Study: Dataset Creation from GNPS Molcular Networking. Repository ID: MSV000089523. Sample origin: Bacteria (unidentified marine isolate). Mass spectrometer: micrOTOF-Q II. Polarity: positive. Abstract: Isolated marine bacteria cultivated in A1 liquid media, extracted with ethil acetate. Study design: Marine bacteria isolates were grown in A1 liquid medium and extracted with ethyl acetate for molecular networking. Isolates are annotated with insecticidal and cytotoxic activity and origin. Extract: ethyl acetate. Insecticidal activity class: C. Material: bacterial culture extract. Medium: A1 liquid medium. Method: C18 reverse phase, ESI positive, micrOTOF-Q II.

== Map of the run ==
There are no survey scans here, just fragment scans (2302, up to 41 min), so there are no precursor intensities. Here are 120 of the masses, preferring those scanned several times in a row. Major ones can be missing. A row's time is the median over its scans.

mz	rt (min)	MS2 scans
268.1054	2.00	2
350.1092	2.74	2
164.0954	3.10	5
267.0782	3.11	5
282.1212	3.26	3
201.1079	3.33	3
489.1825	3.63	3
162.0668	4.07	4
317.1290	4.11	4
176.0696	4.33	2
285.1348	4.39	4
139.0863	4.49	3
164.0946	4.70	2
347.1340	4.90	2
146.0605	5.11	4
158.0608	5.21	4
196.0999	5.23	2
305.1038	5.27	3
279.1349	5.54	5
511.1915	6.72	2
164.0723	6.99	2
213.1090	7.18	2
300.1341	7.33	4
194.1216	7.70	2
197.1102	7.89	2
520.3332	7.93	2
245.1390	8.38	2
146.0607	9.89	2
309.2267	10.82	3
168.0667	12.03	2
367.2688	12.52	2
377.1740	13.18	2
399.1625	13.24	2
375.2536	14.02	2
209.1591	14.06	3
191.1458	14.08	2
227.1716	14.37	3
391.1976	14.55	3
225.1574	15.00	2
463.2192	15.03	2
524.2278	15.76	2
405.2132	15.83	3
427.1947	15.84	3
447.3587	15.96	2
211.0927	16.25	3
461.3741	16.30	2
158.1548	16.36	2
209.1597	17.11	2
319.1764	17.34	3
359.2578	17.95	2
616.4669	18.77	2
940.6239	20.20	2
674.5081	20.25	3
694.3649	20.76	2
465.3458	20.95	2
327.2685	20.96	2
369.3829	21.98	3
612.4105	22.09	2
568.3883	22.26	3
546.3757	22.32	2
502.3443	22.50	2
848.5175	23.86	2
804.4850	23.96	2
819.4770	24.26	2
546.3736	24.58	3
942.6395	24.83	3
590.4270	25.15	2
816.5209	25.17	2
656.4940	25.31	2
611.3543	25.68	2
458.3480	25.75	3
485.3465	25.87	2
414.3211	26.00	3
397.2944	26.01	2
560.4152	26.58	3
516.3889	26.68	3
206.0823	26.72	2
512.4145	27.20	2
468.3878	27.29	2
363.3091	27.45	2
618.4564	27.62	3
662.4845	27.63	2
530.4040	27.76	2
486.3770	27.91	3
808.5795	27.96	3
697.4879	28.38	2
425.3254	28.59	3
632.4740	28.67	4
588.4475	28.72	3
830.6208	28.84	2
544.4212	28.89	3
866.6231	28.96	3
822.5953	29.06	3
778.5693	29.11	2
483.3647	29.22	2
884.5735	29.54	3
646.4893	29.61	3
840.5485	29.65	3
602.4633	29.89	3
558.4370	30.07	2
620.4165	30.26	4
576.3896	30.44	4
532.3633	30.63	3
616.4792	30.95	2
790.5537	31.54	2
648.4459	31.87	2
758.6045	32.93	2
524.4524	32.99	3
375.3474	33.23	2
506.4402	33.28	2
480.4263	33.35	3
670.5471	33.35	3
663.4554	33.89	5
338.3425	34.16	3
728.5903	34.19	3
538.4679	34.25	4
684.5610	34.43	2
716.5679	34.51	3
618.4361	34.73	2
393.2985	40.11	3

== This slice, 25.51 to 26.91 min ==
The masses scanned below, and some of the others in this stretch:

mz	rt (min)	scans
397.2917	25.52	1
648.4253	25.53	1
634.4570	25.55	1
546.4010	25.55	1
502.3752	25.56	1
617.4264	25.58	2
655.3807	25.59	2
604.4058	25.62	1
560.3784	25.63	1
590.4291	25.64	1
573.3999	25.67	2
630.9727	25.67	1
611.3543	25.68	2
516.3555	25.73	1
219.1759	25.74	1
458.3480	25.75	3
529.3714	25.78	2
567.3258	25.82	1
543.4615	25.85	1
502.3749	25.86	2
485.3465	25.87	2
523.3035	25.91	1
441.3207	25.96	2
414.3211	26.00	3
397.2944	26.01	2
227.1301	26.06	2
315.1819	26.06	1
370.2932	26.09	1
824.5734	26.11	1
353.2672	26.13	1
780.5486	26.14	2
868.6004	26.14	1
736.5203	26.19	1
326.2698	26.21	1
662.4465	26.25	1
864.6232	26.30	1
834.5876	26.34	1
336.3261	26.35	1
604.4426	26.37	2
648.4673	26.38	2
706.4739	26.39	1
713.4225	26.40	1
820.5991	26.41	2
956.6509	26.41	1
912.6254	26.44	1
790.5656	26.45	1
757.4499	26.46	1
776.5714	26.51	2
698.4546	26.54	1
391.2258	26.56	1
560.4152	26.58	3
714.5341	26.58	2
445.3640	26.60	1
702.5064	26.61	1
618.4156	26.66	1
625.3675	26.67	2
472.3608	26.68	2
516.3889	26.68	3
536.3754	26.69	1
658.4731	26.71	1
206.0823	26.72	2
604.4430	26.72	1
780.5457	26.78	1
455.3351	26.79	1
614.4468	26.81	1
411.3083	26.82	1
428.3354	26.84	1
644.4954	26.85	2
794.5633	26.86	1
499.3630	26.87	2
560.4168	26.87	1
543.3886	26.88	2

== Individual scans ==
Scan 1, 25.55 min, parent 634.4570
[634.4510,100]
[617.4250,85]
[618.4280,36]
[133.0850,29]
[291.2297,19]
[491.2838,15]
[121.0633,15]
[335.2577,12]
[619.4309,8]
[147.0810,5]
[M+NH4]+ of C33H60O10; best candidate, uncertain: Nonoxynol-9, CCCCCCCCCc1ccc(OCCOCCOCCOCCOCCOCCOCCOCCOCCO)cc1.
Chance of each structure for C33H60O10 [M+NH4]+: Nonoxynol-9, CCCCCCCCCc1ccc(OCCOCCOCCOCCOCCOCCOCCOCCOCCO)cc1: 52%; CCC(C)CCC(CC)c1ccc(OCCOCCOCCOCCOCCOCCOCCOCCOCCO)cc1: 8%; CCC(C)CC(C)(CC)c1ccc(OCCOCCOCCOCCOCCOCCOCCOCCOCCO)cc1: 7%; CCCCCCC(C)(C)c1ccc(OCCOCCOCCOCCOCCOCCOCCOCCOCCO)cc1: 3%; not listed: 30%
Assigned peaks: 634.4510: precursor; 617.4250: C33H61O10+ (loss of NH3); 491.2838: C24H43O10+; 335.2577: C21H35O3+; 291.2297: C19H31O2+; 147.0810: C10H11O+; 133.0850: C6H13O3+; 121.0633: C8H9O+

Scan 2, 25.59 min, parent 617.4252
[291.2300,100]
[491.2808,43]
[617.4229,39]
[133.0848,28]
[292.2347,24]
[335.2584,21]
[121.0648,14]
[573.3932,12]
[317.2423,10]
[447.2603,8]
Comes out with scan 1, and together they fit one molecule, C33H60O10, as [M+NH4]+ there and [M+H]+ here. That would make the ion C33H61O10+.
Chance of each structure for C33H60O10 [M+H]+: Nonoxynol-9, CCCCCCCCCc1ccc(OCCOCCOCCOCCOCCOCCOCCOCCOCCO)cc1: 23%; CCC(C)CC(C)(CC)c1ccc(OCCOCCOCCOCCOCCOCCOCCOCCOCCO)cc1: 5%; CCCCCCCCCc1ccccc1OCCOCCOCCOCCOCCOCCOCCOCCOCCO: 5%; CCC(C)CCC(CC)c1ccc(OCCOCCOCCOCCOCCOCCOCCOCCOCCO)cc1: 3%; CCCCCCC(C)(C)c1ccc(OCCOCCOCCOCCOCCOCCOCCOCCOCCO)cc1: 3%; not listed: 61%
Assigned peaks: 617.4229: precursor; 573.3932: C31H57O9+ (loss of C2H4O); 491.2808: C24H43O10+; 447.2603: C22H39O9+; 335.2584: C21H35O3+; 317.2423: C21H33O2+; 291.2300: C19H31O2+; 133.0848: C6H13O3+; 121.0648: C8H9O+

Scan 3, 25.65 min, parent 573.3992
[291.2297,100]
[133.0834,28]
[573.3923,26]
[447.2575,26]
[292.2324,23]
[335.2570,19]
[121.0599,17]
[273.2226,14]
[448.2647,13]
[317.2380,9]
Tentative composition C31H57O9+.
Chance of each structure for C31H56O9 [M+H]+: CCCCCCCCCc1ccc(OCCOCCOCCOCCOCCOCCOCCOCCO)cc1: 19%; CCCCCCC(C)(C)c1ccc(OCCOCCOCCOCCOCCOCCOCCOCCO)cc1: 15%; CCCCCC(C)(CC)c1ccc(OCCOCCOCCOCCOCCOCCOCCOCCO)cc1: 6%; CCCCC(CCCC)c1ccc(OCCOCCOCCOCCOCCOCCOCCOCCO)cc1: 5%; not listed: 55%
Assigned peaks: 573.3923: precursor; 447.2575: C22H39O9+; 335.2570: C21H35O3+; 291.2297: C19H31O2+; 273.2226: C19H29O+

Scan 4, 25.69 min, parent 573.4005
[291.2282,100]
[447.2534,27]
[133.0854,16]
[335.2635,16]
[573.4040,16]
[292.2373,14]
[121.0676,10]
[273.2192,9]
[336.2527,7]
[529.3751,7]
Tentative composition C31H57O9+.
Chance of each structure for C31H56O9 [M+H]+: CCCCCCCCCc1ccc(OCCOCCOCCOCCOCCOCCOCCOCCO)cc1: 19%; CCCCCCC(C)(C)c1ccc(OCCOCCOCCOCCOCCOCCOCCOCCO)cc1: 15%; CCCCCC(C)(CC)c1ccc(OCCOCCOCCOCCOCCOCCOCCOCCO)cc1: 6%; CCCCC(CCCC)c1ccc(OCCOCCOCCOCCOCCOCCOCCOCCO)cc1: 5%; not listed: 55%
Assigned peaks: 529.3751: C29H53O8+ (loss of C2H4O); 447.2534: C22H39O9+; 291.2282: C19H31O2+; 273.2192: C19H29O+

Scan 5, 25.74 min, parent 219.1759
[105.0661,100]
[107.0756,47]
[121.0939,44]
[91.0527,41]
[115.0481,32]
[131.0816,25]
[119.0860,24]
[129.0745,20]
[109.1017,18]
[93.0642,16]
Low-mass fragments fit 109.1017 C8H13+. No confident formula. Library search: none.

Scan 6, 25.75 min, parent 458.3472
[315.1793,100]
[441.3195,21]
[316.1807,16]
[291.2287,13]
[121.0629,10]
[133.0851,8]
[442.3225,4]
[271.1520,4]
Ion C25H48NO6+, likely [M+NH4]+ of C25H44O6; structure open.
Chance of each structure for C25H44O6 [M+NH4]+: CCCCCCC(C)(C)c1ccc(OCCOCCOCCOCCOCCO)cc1: 26%; CCCCCCCCCc1ccc(OCCOCCOCCOCCOCCO)cc1: 11%; CCCCCC(C)(CC)c1ccc(OCCOCCOCCOCCOCCO)cc1: 4%; not listed: 59%
Assigned peaks: 441.3195: C25H45O6+ (loss of NH3); 315.1793: C16H27O6+; 271.1520: C14H23O5+; 121.0629: C8H9O+

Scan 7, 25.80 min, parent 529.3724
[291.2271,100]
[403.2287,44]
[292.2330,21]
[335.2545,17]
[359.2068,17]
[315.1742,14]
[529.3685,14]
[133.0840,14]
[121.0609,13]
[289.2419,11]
Tentative composition C29H53O8+. Another ion of the same compound would help confirm this.
Assigned peaks: 529.3685: precursor; 403.2287: C20H35O8+; 359.2068: C18H31O7+; 335.2545: C21H35O3+; 291.2271: C19H31O2+

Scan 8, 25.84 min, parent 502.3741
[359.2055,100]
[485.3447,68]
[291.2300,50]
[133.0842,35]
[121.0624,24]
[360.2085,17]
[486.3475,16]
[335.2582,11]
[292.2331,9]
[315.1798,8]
Ion C27H52NO7+, likely [M+NH4]+ of C27H48O7; structure open.
Chance of each structure for C27H48O7 [M+NH4]+: CCCCCCC(C)(C)c1ccc(OCCOCCOCCOCCOCCOCCO)cc1: 16%; CCCCCCCCCc1ccc(OCCOCCOCCOCCOCCOCCO)cc1: 4%; not listed: 80%
Assigned peaks: 485.3447: C27H49O7+ (loss of NH3); 359.2055: C18H31O7+; 315.1798: C16H27O6+; 121.0624: C8H9O+

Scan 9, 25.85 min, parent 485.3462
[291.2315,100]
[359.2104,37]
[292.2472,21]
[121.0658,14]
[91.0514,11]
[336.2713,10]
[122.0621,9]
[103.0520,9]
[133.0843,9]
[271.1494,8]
Elutes with scan 8, and together they fit one molecule, C27H48O7, as [M+NH4]+ there and [M+H]+ here. So this ion is probably C27H49O7+.
Assigned peaks: 291.2315: C19H31O2+; 121.0658: C8H9O+; 103.0520: C8H7+

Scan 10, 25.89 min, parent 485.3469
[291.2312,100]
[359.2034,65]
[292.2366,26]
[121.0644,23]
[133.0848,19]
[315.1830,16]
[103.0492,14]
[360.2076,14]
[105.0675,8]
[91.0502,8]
Elutes with scan 8, and together they fit one molecule, C27H48O7, as [M+NH4]+ there and [M+H]+ here. The ion is then C27H49O7+.
Chance of each structure for C27H48O7 [M+H]+: CCCCCCCCCc1ccc(OCCOCCOCCOCCOCCOCCO)cc1: 37%; CCCCCCCCCc1ccccc1OCCOCCOCCOCCOCCOCCO: 4%; CCC(C)CCC(CC)c1ccc(OCCOCCOCCOCCOCCOCCO)cc1: 3%; CCCCCC(C)(CC)c1ccc(OCCOCCOCCOCCOCCOCCO)cc1: 3%; not listed: 53%
Assigned peaks: 359.2034: C18H31O7+; 291.2312: C19H31O2+; 121.0644: C8H9O+; 105.0675: C8H9+

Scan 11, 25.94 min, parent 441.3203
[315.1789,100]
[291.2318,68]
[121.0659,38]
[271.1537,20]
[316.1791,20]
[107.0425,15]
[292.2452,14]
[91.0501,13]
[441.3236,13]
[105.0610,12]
Ion formula C25H45O6+; adduct and structure open. Another ion of the same compound would help confirm this.
Assigned peaks: 441.3236: precursor; 315.1789: C16H27O6+; 291.2318: C19H31O2+; 271.1537: C14H23O5+; 121.0659: C8H9O+

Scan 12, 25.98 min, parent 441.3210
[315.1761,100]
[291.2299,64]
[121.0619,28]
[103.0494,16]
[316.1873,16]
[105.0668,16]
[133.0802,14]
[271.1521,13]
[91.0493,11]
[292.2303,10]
Tentative composition C25H45O6+. Another ion of the same compound would help confirm this.
Assigned peaks: 315.1761: C16H27O6+; 291.2299: C19H31O2+; 271.1521: C14H23O5+

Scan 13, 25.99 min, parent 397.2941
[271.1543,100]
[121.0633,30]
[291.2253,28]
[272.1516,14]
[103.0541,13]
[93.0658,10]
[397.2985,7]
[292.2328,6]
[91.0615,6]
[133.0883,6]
Ion formula C23H41O5+; adduct and structure open. Another ion of the same compound would help confirm this.
Assigned peaks: 271.1543: C14H23O5+; 121.0633: C8H9O+; 103.0541: C8H7+

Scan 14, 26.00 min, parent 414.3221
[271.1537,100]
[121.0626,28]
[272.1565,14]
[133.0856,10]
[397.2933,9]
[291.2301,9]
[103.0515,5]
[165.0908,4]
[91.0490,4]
Tentatively CCCCCCC(C)(C)c1ccc(OCCOCCOCCOCCO)cc1 or a related isomer (C23H40O5, [M+NH4]+).
Chance of each structure for C23H40O5 [M+NH4]+: CCCCCCC(C)(C)c1ccc(OCCOCCOCCOCCO)cc1: 41%; not listed: 59%
Assigned peaks: 397.2933: C23H41O5+ (loss of NH3); 271.1537: C14H23O5+; 165.0908: C10H13O2+; 121.0626: C8H9O+

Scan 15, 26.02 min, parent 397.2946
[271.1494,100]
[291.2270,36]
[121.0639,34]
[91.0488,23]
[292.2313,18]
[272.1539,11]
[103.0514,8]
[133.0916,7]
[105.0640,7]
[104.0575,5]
Comes out with scan 14, and the two masses fit one molecule, C23H40O5, as [M+NH4]+ there and [M+H]+ here. So this ion is probably C23H41O5+.

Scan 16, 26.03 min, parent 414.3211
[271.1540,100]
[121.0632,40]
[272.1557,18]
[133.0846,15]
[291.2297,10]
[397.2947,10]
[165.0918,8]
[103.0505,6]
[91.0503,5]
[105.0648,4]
Tentatively CCCCCCC(C)(C)c1ccc(OCCOCCOCCOCCO)cc1 or a related isomer (C23H40O5, [M+NH4]+).
Chance of each structure for C23H40O5 [M+NH4]+: CCCCCCC(C)(C)c1ccc(OCCOCCOCCOCCO)cc1: 41%; not listed: 59%
Assigned peaks: 397.2947: C23H41O5+ (loss of NH3); 271.1540: C14H23O5+; 165.0918: C10H13O2+; 121.0632: C8H9O+

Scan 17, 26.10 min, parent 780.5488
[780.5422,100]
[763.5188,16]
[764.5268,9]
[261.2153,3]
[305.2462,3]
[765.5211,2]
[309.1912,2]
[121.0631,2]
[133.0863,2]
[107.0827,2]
Ion C40H78NO13+, likely [M+NH4]+ of C40H74O13; structure open. A better scan would help confirm this.
Chance of each structure for C40H74O13 [M+NH4]+: CCCCCCCCCCc1ccc(OCCOCCOCCOCCOCCOCCOCCOCCOCCOCCOCCOCCO)cc1 (in silico): 11%; CCCCCCCCCc1cc(C)ccc1OCCOCCOCCOCCOCCOCCOCCOCCOCCOCCOCCOCCO: 3%; not listed: 86%
Assigned peaks: 780.5422: precursor; 763.5188: C40H75O13+ (loss of NH3); 309.1912: C14H29O7+; 305.2462: C20H33O2+; 133.0863: C6H13O3+; 121.0631: C8H9O+

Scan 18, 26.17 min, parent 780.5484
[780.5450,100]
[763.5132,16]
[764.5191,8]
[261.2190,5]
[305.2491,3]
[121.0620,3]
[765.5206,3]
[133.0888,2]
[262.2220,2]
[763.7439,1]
Ion formula C40H78NO13+; adduct and structure open.
Assigned peaks: 780.5450: precursor; 763.5132: C40H75O13+ (loss of NH3); 305.2491: C20H33O2+; 261.2190: C18H29O+

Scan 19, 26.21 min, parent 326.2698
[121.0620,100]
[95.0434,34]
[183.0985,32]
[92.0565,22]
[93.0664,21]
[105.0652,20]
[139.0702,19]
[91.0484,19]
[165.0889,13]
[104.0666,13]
Tentative composition C19H36NO3+. Much of the strong signal is not assigned to this ion.

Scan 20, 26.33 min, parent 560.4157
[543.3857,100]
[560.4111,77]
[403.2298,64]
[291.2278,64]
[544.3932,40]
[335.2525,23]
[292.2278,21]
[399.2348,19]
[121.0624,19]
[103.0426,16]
Losses from the precursor: NH3 to 543.3857. No confident formula. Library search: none.

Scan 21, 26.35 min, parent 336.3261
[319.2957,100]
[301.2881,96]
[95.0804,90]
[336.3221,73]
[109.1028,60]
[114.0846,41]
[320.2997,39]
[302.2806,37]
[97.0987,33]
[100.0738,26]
Tentatively the lipid FA 22:2 amide (C22H41NO, [M+H]+). Much of the strong signal is not assigned to this ion.

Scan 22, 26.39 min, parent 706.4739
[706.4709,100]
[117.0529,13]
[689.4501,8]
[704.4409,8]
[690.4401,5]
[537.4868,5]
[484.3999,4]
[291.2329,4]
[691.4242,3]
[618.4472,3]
Low-mass fragments fit 117.0529 C5H9O3+. No confident formula. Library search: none.

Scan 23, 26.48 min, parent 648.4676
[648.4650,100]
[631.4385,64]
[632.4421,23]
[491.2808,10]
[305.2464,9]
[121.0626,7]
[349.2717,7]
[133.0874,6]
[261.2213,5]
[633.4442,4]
Ion C34H66NO10+, likely [M+NH4]+ of C34H62O10; structure open.
Chance of each structure for C34H62O10 [M+NH4]+: CCCCCCCCCCc1ccc(OCCOCCOCCOCCOCCOCCOCCOCCOCCO)cc1 (in silico): 16%; CCC(C)(C)c1ccc(OCCOCCOCCOCCOCCOCCOCCOCCOCCO)c(C(C)(C)CC)c1: 7%; not listed: 77%
Assigned peaks: 648.4650: precursor; 631.4385: C34H63O10+ (loss of NH3); 491.2808: C24H43O10+; 349.2717: C22H37O3+; 305.2464: C20H33O2+; 261.2213: C18H29O+; 121.0626: C8H9O+

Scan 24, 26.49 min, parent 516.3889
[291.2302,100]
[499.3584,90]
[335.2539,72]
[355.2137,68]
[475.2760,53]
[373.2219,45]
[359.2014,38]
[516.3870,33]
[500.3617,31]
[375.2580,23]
Tentative composition C28H54NO7+.

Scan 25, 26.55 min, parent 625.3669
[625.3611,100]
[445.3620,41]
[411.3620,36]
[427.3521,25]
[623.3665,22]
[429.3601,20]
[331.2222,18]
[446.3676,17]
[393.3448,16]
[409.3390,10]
No confident formula. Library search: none.

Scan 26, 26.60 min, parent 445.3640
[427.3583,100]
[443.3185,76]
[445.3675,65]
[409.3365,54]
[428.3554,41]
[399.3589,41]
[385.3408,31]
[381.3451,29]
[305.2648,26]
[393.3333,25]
Losses from the precursor: CH2O2 to 399.3589, C2H4O2 to 385.3408, CH2O2 + H2O to 381.3451. No confident formula. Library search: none.

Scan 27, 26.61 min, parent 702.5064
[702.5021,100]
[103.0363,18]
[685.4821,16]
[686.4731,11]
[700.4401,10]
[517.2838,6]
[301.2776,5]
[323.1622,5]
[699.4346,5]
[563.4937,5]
Formula candidates: C40H68N3O7+, score 0.28. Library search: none.

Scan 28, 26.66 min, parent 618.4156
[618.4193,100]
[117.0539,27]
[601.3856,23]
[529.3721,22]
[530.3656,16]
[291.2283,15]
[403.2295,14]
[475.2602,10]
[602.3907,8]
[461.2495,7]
Losses from the precursor: NH3 to 601.3856. Formula candidates: C34H56N3O7+, score 0.10. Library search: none.

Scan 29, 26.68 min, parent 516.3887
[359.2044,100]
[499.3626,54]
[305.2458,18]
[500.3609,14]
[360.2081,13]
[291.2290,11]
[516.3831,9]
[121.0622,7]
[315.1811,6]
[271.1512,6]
Ion C28H54NO7+, likely [M+NH4]+ of C28H50O7; structure open.
Chance of each structure for C28H50O7 [M+NH4]+: CCCCCCCCCCc1ccc(OCCOCCOCCOCCOCCOCCO)cc1: 19%; not listed: 81%
Assigned peaks: 516.3831: precursor; 500.3609: C27H50NO7+ (loss of CH4); 499.3626: C28H51O7+ (loss of NH3); 359.2044: C18H31O7+; 315.1811: C16H27O6+; 271.1512: C14H23O5+

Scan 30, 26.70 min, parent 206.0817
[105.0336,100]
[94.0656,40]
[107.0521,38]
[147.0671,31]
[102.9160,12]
Tentative composition C11H12NO3+.
Chance of each structure for C11H11NO3 [M+H]+: methyl 2-phenyl-4,5-dihydro-1,3-oxazole-4-carboxylate, COC(=O)C1COC(c2ccccc2)=N1: 16%; not listed: 84%
Assigned peaks: 105.0336: C7H5O+; 94.0656: C6H8N+

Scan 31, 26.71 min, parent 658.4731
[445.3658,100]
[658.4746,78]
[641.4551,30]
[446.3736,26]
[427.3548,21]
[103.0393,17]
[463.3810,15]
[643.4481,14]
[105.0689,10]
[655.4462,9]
Formula candidates: C39H64NO7+, score 0.09. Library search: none.

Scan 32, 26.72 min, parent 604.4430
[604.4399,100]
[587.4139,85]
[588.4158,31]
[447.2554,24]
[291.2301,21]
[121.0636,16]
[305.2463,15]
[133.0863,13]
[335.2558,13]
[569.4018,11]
Ion C32H62NO9+, likely [M+NH4]+ of C32H58O9; structure open.
Assigned peaks: 604.4399: precursor; 587.4139: C32H59O9+ (loss of NH3); 569.4018: C32H57O8+ (loss of H2O + NH3); 447.2554: C22H39O9+; 305.2463: C20H33O2+; 291.2301: C19H31O2+; 121.0636: C8H9O+

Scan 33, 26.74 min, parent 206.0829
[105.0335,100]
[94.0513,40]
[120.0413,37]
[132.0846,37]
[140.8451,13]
Tentative composition C11H12NO3+. A better scan would help confirm this.

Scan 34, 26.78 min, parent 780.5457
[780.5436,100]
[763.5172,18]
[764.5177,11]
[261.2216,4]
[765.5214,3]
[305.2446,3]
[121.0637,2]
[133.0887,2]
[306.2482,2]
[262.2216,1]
Ion formula C40H78NO13+; adduct and structure open.
Assigned peaks: 780.5436: precursor; 764.5177: C39H74NO13+ (loss of CH4); 763.5172: C40H75O13+ (loss of NH3); 305.2446: C20H33O2+; 261.2216: C18H29O+; 121.0637: C8H9O+

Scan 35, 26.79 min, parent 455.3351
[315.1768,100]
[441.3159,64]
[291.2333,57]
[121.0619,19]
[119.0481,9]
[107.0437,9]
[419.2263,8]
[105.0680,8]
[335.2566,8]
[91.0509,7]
Tentative composition C26H47O6+. Another ion of the same compound would help confirm this.
Assigned peaks: 441.3159: C25H45O6+ (loss of CH2); 335.2566: C21H35O3+; 315.1768: C16H27O6+; 291.2333: C19H31O2+; 119.0481: C8H7O+; 105.0680: C8H9+

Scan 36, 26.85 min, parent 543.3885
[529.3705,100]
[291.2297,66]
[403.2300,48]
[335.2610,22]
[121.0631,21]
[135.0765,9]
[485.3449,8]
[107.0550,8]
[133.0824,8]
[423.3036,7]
Ion formula C30H55O8+; adduct and structure open. Another ion of the same compound would help confirm this.
Assigned peaks: 529.3705: C29H53O8+ (loss of CH2); 485.3449: C27H49O7+ (loss of C3H6O); 423.3036: C25H43O5+; 403.2300: C20H35O8+; 291.2297: C19H31O2+; 121.0631: C8H9O+

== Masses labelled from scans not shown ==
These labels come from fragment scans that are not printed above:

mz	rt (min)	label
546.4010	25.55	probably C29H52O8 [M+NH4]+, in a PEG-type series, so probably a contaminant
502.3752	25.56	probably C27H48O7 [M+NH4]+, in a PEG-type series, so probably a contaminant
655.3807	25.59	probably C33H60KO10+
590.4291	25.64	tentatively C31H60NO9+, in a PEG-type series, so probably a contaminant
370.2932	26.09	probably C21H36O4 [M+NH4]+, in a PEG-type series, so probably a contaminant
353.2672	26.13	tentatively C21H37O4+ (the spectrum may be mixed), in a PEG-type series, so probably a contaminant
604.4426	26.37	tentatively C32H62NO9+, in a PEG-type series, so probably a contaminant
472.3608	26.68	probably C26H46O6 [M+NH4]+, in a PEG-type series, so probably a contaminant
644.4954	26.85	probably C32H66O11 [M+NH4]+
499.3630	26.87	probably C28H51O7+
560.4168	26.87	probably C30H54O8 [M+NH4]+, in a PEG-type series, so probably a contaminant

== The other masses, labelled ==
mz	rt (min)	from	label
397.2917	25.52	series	probably an ethoxylated polymer, one of a series 44.026 Da apart in neutral mass
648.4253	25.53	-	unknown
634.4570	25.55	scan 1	tentatively Nonoxynol-9, C33H60O10 [M+NH4]+, usually a lab contaminant
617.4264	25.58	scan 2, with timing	probably [M+H]+ of the molecule that gives 634.4570 (tentatively Nonoxynol-9), usually a lab contaminant
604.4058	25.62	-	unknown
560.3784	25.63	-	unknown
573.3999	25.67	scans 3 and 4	tentatively C31H57O9+, in a PEG-type series, so probably a contaminant
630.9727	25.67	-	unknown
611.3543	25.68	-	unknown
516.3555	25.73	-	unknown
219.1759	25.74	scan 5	unknown
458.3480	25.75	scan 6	probably C25H44O6 [M+NH4]+, in a PEG-type series, so probably a contaminant
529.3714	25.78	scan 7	tentatively C29H53O8+, in a PEG-type series, so probably a contaminant
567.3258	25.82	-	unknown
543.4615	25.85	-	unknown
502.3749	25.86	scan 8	probably C27H48O7 [M+NH4]+, in a PEG-type series, so probably a contaminant
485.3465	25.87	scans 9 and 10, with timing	probably [M+H]+ of the molecule that gives 502.3749 (C27H48O7), in a PEG-type series, so probably a contaminant
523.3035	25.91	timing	probably [M+K]+ of the molecule that gives 502.3749 (C27H48O7), in a PEG-type series, so probably a contaminant
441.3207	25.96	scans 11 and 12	probably C25H45O6+, in a PEG-type series, so probably a contaminant
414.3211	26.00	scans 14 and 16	tentatively CCCCCCC(C)(C)c1ccc(OCCOCCOCCOCCO)cc1 or an isomer, C23H40O5 [M+NH4]+, usually a lab contaminant
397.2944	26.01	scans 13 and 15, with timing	probably [M+H]+ of the molecule that gives 414.3211 (tentatively CCCCCCC(C)(C)c1ccc(OCCOCCOCCOCCO)cc1 or an isomer), usually a lab contaminant
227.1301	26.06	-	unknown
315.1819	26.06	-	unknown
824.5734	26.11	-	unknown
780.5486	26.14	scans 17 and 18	probably C40H74O13 [M+NH4]+
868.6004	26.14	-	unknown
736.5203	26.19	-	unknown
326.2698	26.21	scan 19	tentatively C19H36NO3+ (the spectrum may be mixed)
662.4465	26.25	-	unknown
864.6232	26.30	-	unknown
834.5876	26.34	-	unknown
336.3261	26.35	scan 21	tentatively FA 22:2 amide, C22H41NO [M+H]+ (the spectrum may be mixed), usually a lab contaminant
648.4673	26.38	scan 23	probably C34H62O10 [M+NH4]+, in a PEG-type series, so probably a contaminant
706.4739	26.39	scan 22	unknown
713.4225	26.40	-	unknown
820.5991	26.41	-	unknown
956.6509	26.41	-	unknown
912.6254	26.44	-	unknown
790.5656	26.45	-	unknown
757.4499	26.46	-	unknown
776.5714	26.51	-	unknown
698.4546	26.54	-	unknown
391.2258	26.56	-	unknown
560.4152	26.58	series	probably an ethoxylated polymer, one of a series 44.026 Da apart in neutral mass
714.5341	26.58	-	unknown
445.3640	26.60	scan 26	unknown
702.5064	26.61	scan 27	unknown
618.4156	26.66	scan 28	unknown
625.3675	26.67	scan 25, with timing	probably [M+K]+ of the molecule that gives 604.4430 (C32H58O9), in a PEG-type series, so probably a contaminant
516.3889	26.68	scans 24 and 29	probably C28H50O7 [M+NH4]+, in a PEG-type series, so probably a contaminant
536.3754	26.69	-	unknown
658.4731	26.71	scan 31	unknown
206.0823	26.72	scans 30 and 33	tentatively C11H12NO3+
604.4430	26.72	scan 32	probably C32H58O9 [M+NH4]+, in a PEG-type series, so probably a contaminant
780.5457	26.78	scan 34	C40H78NO13+
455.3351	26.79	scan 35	tentatively C26H47O6+
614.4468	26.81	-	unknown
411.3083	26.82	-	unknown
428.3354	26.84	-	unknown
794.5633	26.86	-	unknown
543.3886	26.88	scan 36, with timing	probably [M+H]+ of the molecule that gives 560.4168 (C30H54O8), in a PEG-type series, so probably a contaminant

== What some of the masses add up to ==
- At 25.55 min, 2 masses probably come from one molecule, tentatively Nonoxynol-9 (C33H60O10), usually a lab contaminant: 634.4570 [M+NH4]+ and 617.4264 [M+H]+.
- At 25.86 min, 3 masses probably come from one molecule, C27H48O7, in a PEG-type series, so probably a contaminant: 502.3749 [M+NH4]+, 485.3465 [M+H]+ and 523.3035 [M+K]+.
- At 26.00 min, 2 masses probably come from one molecule, tentatively CCCCCCC(C)(C)c1ccc(OCCOCCOCCOCCO)cc1 or an isomer (C23H40O5), usually a lab contaminant: 414.3211 [M+NH4]+ and 397.2944 [M+H]+.
- At 26.72 min, 2 masses probably come from one molecule, C32H58O9, in a PEG-type series, so probably a contaminant: 604.4430 [M+NH4]+ and 625.3675 [M+K]+.
- At 26.87 min, 2 masses probably come from one molecule, C30H54O8, in a PEG-type series, so probably a contaminant: 560.4168 [M+NH4]+ and 543.3886 [M+H]+.